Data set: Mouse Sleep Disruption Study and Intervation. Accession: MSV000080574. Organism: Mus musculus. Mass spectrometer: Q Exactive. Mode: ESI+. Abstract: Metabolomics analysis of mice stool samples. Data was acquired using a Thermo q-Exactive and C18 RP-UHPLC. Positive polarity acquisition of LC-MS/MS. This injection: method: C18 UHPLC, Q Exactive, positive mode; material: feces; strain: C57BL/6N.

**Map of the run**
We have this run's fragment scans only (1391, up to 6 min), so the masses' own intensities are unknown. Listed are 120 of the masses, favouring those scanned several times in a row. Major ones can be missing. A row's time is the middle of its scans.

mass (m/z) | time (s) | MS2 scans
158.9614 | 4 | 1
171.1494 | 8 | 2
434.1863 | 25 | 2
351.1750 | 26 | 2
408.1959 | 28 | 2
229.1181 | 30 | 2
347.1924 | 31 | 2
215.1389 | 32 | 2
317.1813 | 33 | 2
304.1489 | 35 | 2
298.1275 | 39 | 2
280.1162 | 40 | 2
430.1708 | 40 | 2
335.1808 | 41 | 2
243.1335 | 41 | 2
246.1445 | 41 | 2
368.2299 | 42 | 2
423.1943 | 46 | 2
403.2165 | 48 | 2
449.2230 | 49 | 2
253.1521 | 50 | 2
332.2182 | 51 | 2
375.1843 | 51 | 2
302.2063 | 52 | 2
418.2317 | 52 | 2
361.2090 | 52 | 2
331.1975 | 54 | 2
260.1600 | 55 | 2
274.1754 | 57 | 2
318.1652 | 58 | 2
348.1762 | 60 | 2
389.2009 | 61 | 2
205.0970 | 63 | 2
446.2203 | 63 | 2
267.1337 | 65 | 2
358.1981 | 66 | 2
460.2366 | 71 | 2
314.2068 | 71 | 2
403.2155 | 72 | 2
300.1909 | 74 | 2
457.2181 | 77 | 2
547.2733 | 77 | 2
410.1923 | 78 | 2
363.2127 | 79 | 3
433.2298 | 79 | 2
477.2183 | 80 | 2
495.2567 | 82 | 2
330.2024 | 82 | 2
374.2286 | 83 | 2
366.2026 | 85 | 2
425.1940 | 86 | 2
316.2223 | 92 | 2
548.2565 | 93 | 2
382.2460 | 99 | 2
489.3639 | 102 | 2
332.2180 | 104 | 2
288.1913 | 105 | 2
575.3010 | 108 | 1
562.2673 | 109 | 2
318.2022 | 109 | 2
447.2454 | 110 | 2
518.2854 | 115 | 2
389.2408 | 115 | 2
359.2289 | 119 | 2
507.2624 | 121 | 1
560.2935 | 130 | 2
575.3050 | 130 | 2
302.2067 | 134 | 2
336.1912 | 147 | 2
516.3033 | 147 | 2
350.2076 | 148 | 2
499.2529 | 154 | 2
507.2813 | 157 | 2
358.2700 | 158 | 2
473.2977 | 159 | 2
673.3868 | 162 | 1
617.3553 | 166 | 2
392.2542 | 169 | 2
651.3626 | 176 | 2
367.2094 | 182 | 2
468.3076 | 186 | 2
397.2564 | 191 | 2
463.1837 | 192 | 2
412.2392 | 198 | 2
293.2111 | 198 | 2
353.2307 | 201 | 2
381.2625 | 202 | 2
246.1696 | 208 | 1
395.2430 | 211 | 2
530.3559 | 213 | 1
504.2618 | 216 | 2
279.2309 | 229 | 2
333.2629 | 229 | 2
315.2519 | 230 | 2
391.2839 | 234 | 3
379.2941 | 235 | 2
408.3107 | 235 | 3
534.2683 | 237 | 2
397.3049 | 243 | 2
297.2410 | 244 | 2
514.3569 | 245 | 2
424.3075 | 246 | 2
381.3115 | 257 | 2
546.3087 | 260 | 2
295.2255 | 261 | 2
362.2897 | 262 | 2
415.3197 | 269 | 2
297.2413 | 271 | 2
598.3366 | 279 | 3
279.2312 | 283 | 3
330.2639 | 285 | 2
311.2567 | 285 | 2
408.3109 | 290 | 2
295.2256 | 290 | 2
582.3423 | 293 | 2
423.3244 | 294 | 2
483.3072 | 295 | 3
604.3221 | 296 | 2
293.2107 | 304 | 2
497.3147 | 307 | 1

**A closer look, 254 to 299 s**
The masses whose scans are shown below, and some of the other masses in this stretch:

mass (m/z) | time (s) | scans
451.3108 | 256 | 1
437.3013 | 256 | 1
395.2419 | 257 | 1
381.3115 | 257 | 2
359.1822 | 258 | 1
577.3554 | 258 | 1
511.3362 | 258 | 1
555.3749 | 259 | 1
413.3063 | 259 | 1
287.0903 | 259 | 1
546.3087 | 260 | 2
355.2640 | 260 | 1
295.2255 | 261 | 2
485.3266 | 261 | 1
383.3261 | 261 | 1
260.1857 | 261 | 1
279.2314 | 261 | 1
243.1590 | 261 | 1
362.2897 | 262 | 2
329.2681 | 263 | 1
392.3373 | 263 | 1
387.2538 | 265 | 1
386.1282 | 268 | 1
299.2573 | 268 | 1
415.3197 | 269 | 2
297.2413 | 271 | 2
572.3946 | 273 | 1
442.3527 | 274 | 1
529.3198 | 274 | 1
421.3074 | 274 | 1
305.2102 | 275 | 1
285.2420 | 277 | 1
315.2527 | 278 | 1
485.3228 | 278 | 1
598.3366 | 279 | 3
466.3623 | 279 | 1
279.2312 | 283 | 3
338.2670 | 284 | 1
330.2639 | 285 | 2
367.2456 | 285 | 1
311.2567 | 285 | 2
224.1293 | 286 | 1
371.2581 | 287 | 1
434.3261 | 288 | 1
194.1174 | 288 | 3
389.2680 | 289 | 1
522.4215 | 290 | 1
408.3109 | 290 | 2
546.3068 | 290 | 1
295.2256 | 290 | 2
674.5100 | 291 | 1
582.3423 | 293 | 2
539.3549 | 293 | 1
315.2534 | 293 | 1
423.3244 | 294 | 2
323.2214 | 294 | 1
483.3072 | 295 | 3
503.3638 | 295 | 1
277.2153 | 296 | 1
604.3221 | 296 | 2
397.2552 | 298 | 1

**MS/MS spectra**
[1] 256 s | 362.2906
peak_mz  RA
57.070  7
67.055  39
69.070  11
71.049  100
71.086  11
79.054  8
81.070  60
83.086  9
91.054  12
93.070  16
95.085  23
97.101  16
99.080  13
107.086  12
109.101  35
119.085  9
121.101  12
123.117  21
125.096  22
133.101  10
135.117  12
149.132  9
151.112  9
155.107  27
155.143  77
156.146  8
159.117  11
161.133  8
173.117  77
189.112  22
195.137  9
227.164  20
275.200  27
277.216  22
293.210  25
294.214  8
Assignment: A weak lead: FA 19:1;O3, C19H36O5, [M+NH4]+.
Peaks: 277.216 C18H29O2+ | 195.137 C12H19O2+ | 189.112 C9H17O4+ | 173.117 C9H17O3+ | 161.133 C12H17+ | 159.117 C12H15+ | 155.143 C10H19O+ | 155.107 C9H15O2+ | 151.112 C10H15O+ | 149.132 C11H17+ | 135.117 C10H15+ | 133.101 C10H13+ | 125.096 C8H13O+ | 123.117 C9H15+ | 121.101 C9H13+ | 119.085 C9H11+ | 109.101 C8H13+ | 107.086 C8H11+ | 99.080 C6H11O+ | 97.101 C7H13+ | 95.085 C7H11+ | 93.070 C7H9+ | 91.054 C7H7+ | 83.086 C6H11+ | 81.070 C6H9+ | 79.054 C6H7+ | 71.086 C5H11+ | 71.049 C4H7O+ | 69.070 C5H9+ | 67.055 C5H7+ | 57.070 C4H9+

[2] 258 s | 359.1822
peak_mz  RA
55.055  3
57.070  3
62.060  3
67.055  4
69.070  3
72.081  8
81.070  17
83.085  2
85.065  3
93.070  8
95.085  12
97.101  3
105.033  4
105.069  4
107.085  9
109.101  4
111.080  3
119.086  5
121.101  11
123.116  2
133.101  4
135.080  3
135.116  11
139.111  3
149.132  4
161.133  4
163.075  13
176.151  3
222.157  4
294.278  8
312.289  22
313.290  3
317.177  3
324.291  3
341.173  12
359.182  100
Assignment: C19H28NaO5+; most likely C19H28O5 as [M+Na]+. No structure assigned.
Peaks: 359.182 C19H28NaO5+ precursor | 341.173 C19H26NaO4+ | 317.177 C19H25O4+ | 163.075 C10H11O2+ | 161.133 C12H17+ | 149.132 C11H17+ | 139.111 C9H15O+ | 135.116 C10H15+ | 135.080 C9H11O+ | 133.101 C10H13+ | 123.116 C9H15+ | 121.101 C9H13+ | 119.086 C9H11+ | 111.080 C7H11O+ | 109.101 C8H13+ | 107.085 C8H11+ | 105.069 C8H9+ | 105.033 C7H5O+ | 97.101 C7H13+ | 95.085 C7H11+ | 93.070 C7H9+ | 85.065 C5H9O+ | 83.085 C6H11+ | 81.070 C6H9+ | 69.070 C5H9+ | 67.055 C5H7+ | 57.070 C4H9+ | 55.055 C4H7+

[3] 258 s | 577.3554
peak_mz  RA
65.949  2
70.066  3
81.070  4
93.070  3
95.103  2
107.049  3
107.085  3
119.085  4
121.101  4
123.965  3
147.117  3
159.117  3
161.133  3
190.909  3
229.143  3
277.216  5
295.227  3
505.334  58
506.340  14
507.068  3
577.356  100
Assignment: Tentative composition C27H54NaO11+.
Peaks: 577.356 C27H54NaO11+ precursor | 295.227 C18H31O3+ | 277.216 C18H29O2+ | 229.143 C12H21O4+ | 161.133 C12H17+ | 159.117 C12H15+ | 147.117 C11H15+ | 121.101 C9H13+ | 119.085 C9H11+ | 107.085 C8H11+ | 107.049 C7H7O+ | 93.070 C7H9+ | 81.070 C6H9+
Chance of each structure for C27H54O11 [M+Na]+: CCCCCCCCOCCOCCOCCOCCOCCOCCOCCOCCOCCC(=O)O 51% | none of these 49%

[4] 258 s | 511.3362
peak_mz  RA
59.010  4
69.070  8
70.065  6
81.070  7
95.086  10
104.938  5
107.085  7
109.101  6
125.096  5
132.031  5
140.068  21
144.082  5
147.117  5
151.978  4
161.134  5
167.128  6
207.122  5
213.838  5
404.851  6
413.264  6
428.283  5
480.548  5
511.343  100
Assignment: Fragments with one fitting formula: 167.128 C8H15N4+, 147.117 C11H15+, 144.082 C10H10N+, 109.101 C8H13+, 107.085 C8H11+, 95.086 C7H11+, 81.070 C6H9+, 70.065 C4H8N+, 69.070 C5H9+.

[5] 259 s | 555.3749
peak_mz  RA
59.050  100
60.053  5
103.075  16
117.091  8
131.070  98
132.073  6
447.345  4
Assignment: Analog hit: PPG (9) | CC(O)COC(C)COC(C)COC(C)COC(C)COC(C)COC(C)COC(C)COC(C)CO | [M+H]+ | delta +13.9793 | +O -H2. 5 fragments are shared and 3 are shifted. That gives C27H54O11 ([M+H]+). Likely change: CH2 oxidized to a carbonyl. The formula is firmer than the structure.
Peaks: 131.070 C6H11O3+ | 117.091 C6H13O2+ | 59.050 C3H7O+

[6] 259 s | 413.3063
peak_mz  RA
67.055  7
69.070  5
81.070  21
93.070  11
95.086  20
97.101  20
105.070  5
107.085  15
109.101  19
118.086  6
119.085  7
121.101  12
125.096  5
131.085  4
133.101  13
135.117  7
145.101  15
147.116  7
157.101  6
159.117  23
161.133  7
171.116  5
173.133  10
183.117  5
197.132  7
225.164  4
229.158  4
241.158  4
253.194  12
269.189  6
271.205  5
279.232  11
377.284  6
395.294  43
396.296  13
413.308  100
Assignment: The ion is C27H41O3+. Likely class: Steroids and steroid derivatives.
Peaks: 413.308 C27H41O3+ precursor | 395.294 C27H39O2+ | 377.284 C27H37O+ | 279.232 C18H31O2+ | 271.205 C19H27O+ | 269.189 C19H25O+ | 253.194 C19H25+ | 241.158 C17H21O+ | 229.158 C16H21O+ | 225.164 C17H21+ | 197.132 C15H17+ | 183.117 C14H15+ | 173.133 C13H17+ | 171.116 C13H15+ | 161.133 C12H17+ | 159.117 C12H15+ | 157.101 C12H13+ | 147.116 C11H15+ | 145.101 C11H13+ | 135.117 C10H15+ | 133.101 C10H13+ | 131.085 C10H11+ | 125.096 C8H13O+ | 121.101 C9H13+ | 119.085 C9H11+ | 109.101 C8H13+ | 107.085 C8H11+ | 105.070 C8H9+ | 97.101 C7H13+ | 95.086 C7H11+ | 93.070 C7H9+ | 81.070 C6H9+ | 69.070 C5H9+ | 67.055 C5H7+

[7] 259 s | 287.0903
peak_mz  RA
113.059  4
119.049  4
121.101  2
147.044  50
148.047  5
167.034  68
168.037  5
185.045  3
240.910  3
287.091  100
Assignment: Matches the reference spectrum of Sakuranetin. Formula C16H14O5, ion [M+H]+, structure COc1cc(O)c2c(c1)OC(c1ccc(O)cc1)CC2=O. Belongs to Phenylpropanoids and polyketides > Flavonoids.
Peaks: 287.091 C16H15O5+ precursor | 167.034 C8H7O4+ | 147.044 C9H7O2+ | 119.049 C8H7O+

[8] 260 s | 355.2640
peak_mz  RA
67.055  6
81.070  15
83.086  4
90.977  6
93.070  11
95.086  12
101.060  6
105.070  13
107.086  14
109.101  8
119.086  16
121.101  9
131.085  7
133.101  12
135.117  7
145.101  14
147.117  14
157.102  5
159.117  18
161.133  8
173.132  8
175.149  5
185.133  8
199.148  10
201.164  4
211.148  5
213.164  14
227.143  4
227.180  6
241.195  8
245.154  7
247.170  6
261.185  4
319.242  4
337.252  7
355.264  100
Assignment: The ion is C24H35O2+. Likely class: Steroids and steroid derivatives.
Peaks: 355.264 C24H35O2+ precursor | 337.252 C24H33O+ | 319.242 C24H31+ | 261.185 C17H25O2+ | 247.170 C16H23O2+ | 245.154 C16H21O2+ | 241.195 C18H25+ | 227.180 C17H23+ | 227.143 C16H19O+ | 213.164 C16H21+ | 211.148 C16H19+ | 201.164 C15H21+ | 199.148 C15H19+ | 185.133 C14H17+ | 175.149 C13H19+ | 173.132 C13H17+ | 161.133 C12H17+ | 159.117 C12H15+ | 157.102 C12H13+ | 147.117 C11H15+ | 145.101 C11H13+ | 135.117 C10H15+ | 133.101 C10H13+ | 131.085 C10H11+ | 121.101 C9H13+ | 119.086 C9H11+ | 109.101 C8H13+ | 107.086 C8H11+ | 105.070 C8H9+ | 101.060 C5H9O2+ | 95.086 C7H11+ | 93.070 C7H9+ | 83.086 C6H11+ | 81.070 C6H9+ | 67.055 C5H7+

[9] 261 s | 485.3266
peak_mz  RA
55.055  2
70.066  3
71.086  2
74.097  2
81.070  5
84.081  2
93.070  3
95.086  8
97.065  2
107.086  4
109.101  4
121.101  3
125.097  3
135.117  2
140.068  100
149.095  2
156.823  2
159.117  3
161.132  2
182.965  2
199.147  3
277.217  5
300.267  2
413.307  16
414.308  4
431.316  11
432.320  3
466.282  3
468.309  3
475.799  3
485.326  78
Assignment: The ion is C30H45O5+. A better scan would help confirm this.

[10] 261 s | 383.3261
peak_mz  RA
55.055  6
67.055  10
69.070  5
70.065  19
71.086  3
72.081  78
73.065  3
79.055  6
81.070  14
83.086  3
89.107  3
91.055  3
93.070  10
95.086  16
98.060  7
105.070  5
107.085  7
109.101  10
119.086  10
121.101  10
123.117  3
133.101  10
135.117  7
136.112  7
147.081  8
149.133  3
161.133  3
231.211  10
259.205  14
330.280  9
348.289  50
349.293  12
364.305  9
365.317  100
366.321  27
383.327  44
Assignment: C22H43N2O3+; most likely C22H42N2O3 as [M+H]+. No structure assigned.
Peaks: 383.327 C22H43N2O3+ precursor | 365.317 C22H41N2O2+ | 348.289 C22H38NO2+ | 330.280 C22H36NO+ | 147.081 C10H11O+ | 136.112 C9H14N+ | 135.117 C10H15+ | 133.101 C10H13+ | 121.101 C9H13+ | 119.086 C9H11+ | 109.101 C8H13+ | 107.085 C8H11+ | 105.070 C8H9+ | 98.060 C5H8NO+ | 95.086 C7H11+ | 93.070 C7H9+ | 81.070 C6H9+ | 79.055 C6H7+ | 72.081 C4H10N+ | 70.065 C4H8N+ | 69.070 C5H9+ | 67.055 C5H7+ | 55.055 C4H7+

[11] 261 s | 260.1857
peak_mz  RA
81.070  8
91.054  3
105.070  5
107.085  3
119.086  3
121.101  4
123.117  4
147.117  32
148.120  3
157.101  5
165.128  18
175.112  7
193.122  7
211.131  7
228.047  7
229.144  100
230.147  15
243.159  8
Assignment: C13H26NO4+; most likely C13H22O4 as [M+NH4]+. No structure assigned.
Peaks: 243.159 C13H23O4+ | 229.144 C12H21O4+ | 211.131 C12H19O3+ | 193.122 C12H17O2+ | 175.112 C12H15O+ | 165.128 C11H17O+ | 157.101 C12H13+ | 147.117 C11H15+ | 123.117 C9H15+ | 105.070 C8H9+ | 81.070 C6H9+

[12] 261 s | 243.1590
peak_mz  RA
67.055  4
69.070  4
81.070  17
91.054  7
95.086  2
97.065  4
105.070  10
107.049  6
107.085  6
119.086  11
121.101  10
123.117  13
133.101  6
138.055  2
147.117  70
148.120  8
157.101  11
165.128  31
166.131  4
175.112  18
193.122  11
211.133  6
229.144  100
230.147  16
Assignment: Appears at about the same time as scan 11, and together they fit one molecule, C13H22O4, as [M+NH4]+ there and [M+H]+ here. A weak lead: FA 12:2;O2 methyl ester, C13H22O4, [M+H]+.
Peaks: 229.144 C12H21O4+ | 211.133 C12H19O3+ | 193.122 C12H17O2+ | 175.112 C12H15O+ | 165.128 C11H17O+ | 157.101 C12H13+ | 147.117 C11H15+ | 133.101 C10H13+ | 123.117 C9H15+ | 121.101 C9H13+ | 119.086 C9H11+ | 107.085 C8H11+ | 107.049 C7H7O+ | 105.070 C8H9+ | 97.065 C6H9O+ | 91.054 C7H7+ | 81.070 C6H9+

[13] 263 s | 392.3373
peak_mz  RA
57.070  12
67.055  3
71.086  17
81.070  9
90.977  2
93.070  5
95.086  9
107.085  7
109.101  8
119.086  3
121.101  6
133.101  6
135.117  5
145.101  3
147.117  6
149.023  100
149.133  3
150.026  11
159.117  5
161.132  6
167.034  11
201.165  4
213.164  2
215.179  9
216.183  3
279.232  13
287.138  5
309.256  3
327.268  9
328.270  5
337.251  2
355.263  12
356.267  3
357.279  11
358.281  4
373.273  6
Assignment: Fragments with one fitting formula: 161.132 C12H17+, 147.117 C11H15+, 133.101 C10H13+, 121.101 C9H13+, 109.101 C8H13+, 107.085 C8H11+, 95.086 C7H11+, 93.070 C7H9+, 81.070 C6H9+, 71.086 C5H11+, 57.070 C4H9+.

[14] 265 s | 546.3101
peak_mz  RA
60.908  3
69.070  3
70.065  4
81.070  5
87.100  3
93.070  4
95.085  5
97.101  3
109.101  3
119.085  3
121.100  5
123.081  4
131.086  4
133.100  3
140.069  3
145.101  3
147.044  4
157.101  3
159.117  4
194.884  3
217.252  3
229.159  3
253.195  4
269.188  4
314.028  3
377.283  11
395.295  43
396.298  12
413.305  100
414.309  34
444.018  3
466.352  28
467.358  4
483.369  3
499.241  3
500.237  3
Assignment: The ion is C27H48NO8S+. A better scan would help confirm this.

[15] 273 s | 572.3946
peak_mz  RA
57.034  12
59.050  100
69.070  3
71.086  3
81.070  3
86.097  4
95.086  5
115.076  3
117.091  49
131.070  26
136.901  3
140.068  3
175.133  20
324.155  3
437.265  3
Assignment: Candidate ion formulas, none certain: C34H54NO6+, score 0.72. If C34H54NO6+: fragment formulas: 175.133 C9H19O3+, 131.070 C6H11O3+, 117.091 C6H13O2+, 95.086 C7H11+, 59.050 C3H7O+, 57.034 C3H5O+.

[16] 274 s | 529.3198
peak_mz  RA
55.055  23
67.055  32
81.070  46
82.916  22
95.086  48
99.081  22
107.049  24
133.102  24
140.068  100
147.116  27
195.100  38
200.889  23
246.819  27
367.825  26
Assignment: Fragments with one fitting formula: 147.116 C11H15+, 99.081 C6H11O+, 95.086 C7H11+, 81.070 C6H9+, 67.055 C5H7+, 55.055 C4H7+.

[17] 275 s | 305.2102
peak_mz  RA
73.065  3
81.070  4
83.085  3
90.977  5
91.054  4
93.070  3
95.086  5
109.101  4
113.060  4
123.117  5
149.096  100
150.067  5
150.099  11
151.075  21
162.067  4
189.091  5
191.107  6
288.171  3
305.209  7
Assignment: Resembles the [M+H]+ spectrum of 5'-Carboxy-alpha-chromanol (Cc1c(C)c2c(c(C)c1O)CCC(C)(CCCC(C)C(=O)O)O2, m/z 321.2060); the precursor differs by -O. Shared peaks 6, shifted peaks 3. Likely C19H28O3, observed as [M+H]+. The formula is firmer than the structure.
Peaks: 305.209 C19H29O3+ precursor | 149.096 C10H13O+ | 123.117 C9H15+ | 109.101 C8H13+ | 95.086 C7H11+ | 93.070 C7H9+ | 83.085 C6H11+ | 81.070 C6H9+

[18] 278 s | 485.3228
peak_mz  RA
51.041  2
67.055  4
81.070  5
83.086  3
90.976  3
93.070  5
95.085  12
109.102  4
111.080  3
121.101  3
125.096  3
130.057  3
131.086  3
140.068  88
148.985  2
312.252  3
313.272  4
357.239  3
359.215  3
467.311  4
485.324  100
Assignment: Tentative composition C30H45O5+. A better scan would help confirm this.

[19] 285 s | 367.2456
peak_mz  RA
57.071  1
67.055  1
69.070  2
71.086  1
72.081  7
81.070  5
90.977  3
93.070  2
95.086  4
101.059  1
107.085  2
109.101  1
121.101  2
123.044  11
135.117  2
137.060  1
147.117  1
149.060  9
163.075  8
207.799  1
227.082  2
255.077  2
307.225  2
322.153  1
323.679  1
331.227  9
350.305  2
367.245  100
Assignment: The ion is C19H36NaO5+. This ion alone may not settle the call.
Peaks: 367.245 C19H36NaO5+ precursor | 307.225 C17H32NaO3+ | 163.075 C10H11O2+ | 149.060 C9H9O2+ | 147.117 C11H15+ | 137.060 C8H9O2+ | 135.117 C10H15+ | 123.044 C7H7O2+ | 121.101 C9H13+ | 109.101 C8H13+ | 107.085 C8H11+ | 101.059 C5H9O2+ | 95.086 C7H11+ | 93.070 C7H9+ | 81.070 C6H9+ | 71.086 C5H11+ | 69.070 C5H9+ | 67.055 C5H7+ | 57.071 C4H9+

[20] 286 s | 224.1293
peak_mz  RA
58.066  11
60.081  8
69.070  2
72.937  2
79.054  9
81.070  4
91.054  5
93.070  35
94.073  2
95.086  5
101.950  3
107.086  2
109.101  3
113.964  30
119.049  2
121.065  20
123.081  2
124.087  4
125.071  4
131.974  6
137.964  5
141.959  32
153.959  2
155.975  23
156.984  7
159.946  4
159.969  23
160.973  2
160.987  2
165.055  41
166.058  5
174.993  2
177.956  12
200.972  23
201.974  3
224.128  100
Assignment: The ion is C12H18NO3+.

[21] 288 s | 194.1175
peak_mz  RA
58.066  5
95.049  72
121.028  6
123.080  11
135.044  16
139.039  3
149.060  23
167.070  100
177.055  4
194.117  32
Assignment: The ion is C11H16NO2+.
Peaks: 194.117 C11H16NO2+ precursor | 149.060 C9H9O2+ | 135.044 C8H7O2+ | 123.080 C8H11O+ | 121.028 C7H5O2+ | 95.049 C6H7O+ | 58.066 C3H8N+

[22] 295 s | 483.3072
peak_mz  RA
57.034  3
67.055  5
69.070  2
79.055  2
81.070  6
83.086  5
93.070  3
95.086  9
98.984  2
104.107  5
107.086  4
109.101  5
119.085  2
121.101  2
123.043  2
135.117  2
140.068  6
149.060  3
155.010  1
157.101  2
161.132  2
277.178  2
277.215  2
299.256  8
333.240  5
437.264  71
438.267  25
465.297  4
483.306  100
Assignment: Tentative composition C23H48O8P+. A better scan would help confirm this.
Peaks: 483.306 C23H48O8P+ precursor | 465.297 C23H46O7P+ | 437.264 C21H42O7P+ | 109.101 C8H13+ | 107.086 C8H11+ | 95.086 C7H11+ | 83.086 C6H11+ | 81.070 C6H9+ | 67.055 C5H7+

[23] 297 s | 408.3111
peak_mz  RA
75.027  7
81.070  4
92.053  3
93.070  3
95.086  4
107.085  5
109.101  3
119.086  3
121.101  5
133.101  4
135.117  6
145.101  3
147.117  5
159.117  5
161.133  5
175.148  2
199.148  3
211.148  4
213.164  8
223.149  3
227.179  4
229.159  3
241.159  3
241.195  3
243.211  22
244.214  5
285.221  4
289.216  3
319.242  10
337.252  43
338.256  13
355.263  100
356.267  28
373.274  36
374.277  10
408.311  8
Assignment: [M+NH4]+ of C24H38O4; a weak lead is 7alpha-hydroxy-3-oxo-5beta-cholan-24-oate, CC(CCC(=O)O)C1CCC2C3C(O)CC4CC(=O)CCC4(C)C3CCC12C or something close to it. Likely class: Steroids and steroid derivatives.
Peaks: 408.311 C24H42NO4+ precursor | 373.274 C24H37O3+ | 355.263 C24H35O2+ | 337.252 C24H33O+ | 319.242 C24H31+ | 243.211 C18H27+ | 213.164 C16H21+ | 161.133 C12H17+ | 159.117 C12H15+ | 147.117 C11H15+ | 135.117 C10H15+ | 121.101 C9H13+ | 107.085 C8H11+ | 95.086 C7H11+

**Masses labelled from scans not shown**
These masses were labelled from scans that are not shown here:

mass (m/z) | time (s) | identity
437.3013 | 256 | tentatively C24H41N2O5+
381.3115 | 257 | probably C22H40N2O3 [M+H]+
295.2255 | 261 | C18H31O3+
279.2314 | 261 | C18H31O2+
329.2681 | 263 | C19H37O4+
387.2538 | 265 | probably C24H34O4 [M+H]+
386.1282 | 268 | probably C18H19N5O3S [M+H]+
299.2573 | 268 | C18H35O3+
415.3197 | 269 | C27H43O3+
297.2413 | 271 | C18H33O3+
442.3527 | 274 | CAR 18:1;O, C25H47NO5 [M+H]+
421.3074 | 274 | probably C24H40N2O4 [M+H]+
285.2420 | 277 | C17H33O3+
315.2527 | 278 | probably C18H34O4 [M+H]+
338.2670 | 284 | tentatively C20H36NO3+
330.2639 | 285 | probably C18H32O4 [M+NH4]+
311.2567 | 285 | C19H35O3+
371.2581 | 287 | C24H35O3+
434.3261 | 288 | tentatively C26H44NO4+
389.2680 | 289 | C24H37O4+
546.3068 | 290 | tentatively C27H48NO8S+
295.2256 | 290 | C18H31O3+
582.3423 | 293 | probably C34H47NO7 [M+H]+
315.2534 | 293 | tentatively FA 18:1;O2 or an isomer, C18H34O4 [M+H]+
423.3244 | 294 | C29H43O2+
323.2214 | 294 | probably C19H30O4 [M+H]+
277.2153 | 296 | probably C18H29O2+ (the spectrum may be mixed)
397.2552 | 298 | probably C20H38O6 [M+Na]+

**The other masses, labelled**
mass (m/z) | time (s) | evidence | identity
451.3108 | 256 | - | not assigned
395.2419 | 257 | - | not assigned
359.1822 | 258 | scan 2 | probably C19H28O5 [M+Na]+
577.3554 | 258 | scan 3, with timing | probably [M+Na]+ of the molecule that gives 555.3749 (C27H54O11)
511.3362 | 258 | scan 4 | not assigned
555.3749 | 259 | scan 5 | probably C27H54O11 [M+H]+
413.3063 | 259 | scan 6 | C27H41O3+
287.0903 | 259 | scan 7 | putatively Sakuranetin, C16H14O5 [M+H]+
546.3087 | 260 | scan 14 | probably C27H48NO8S+
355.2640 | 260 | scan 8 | C24H35O2+
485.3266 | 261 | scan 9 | probably C30H45O5+
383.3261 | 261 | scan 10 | probably C22H42N2O3 [M+H]+
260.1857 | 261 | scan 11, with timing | probably [M+NH4]+ of the molecule that gives 243.1590 (tentatively FA 12:2;O2 methyl ester)
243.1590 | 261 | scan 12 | tentatively FA 12:2;O2 methyl ester, C13H22O4 [M+H]+
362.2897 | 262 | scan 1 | tentatively FA 19:1;O3, C19H36O5 [M+NH4]+
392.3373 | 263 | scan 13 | not assigned
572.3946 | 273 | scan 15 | not assigned
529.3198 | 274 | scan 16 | not assigned
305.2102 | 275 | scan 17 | probably C19H28O3 [M+H]+
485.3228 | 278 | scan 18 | tentatively C30H45O5+
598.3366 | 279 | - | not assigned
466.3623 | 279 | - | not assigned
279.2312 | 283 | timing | probably [M+H-2H2O]+ of the molecule that gives 315.2527 (C18H34O4)
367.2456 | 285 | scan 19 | probably C19H36NaO5+
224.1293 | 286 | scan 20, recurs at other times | probably C12H18NO3+ (perhaps background, or a peak's tail)
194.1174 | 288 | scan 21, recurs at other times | C11H16NO2+ (perhaps background, or a peak's tail)
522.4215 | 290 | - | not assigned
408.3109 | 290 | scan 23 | tentatively 7alpha-hydroxy-3-oxo-5beta-cholan-24-oate or an isomer, C24H38O4 [M+NH4]+
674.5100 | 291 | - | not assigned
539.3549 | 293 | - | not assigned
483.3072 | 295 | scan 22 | tentatively C23H48O8P+
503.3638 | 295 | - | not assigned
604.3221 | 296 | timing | probably [M+Na]+ of the molecule that gives 582.3423 (C34H47NO7)

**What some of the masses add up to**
- At 259 s, 2 masses probably come from one molecule, C27H54O11: 555.3749 [M+H]+ and 577.3554 [M+Na]+.
- At 261 s, 2 masses probably come from one molecule, tentatively FA 12:2;O2 methyl ester (C13H22O4): 243.1590 [M+H]+ and 260.1857 [M+NH4]+.
- At 278 s, 2 masses probably come from one molecule, C18H34O4: 315.2527 [M+H]+ and 279.2312 [M+H-2H2O]+.
- At 293 s, 2 masses probably come from one molecule, C34H47NO7: 582.3423 [M+H]+ and 604.3221 [M+Na]+.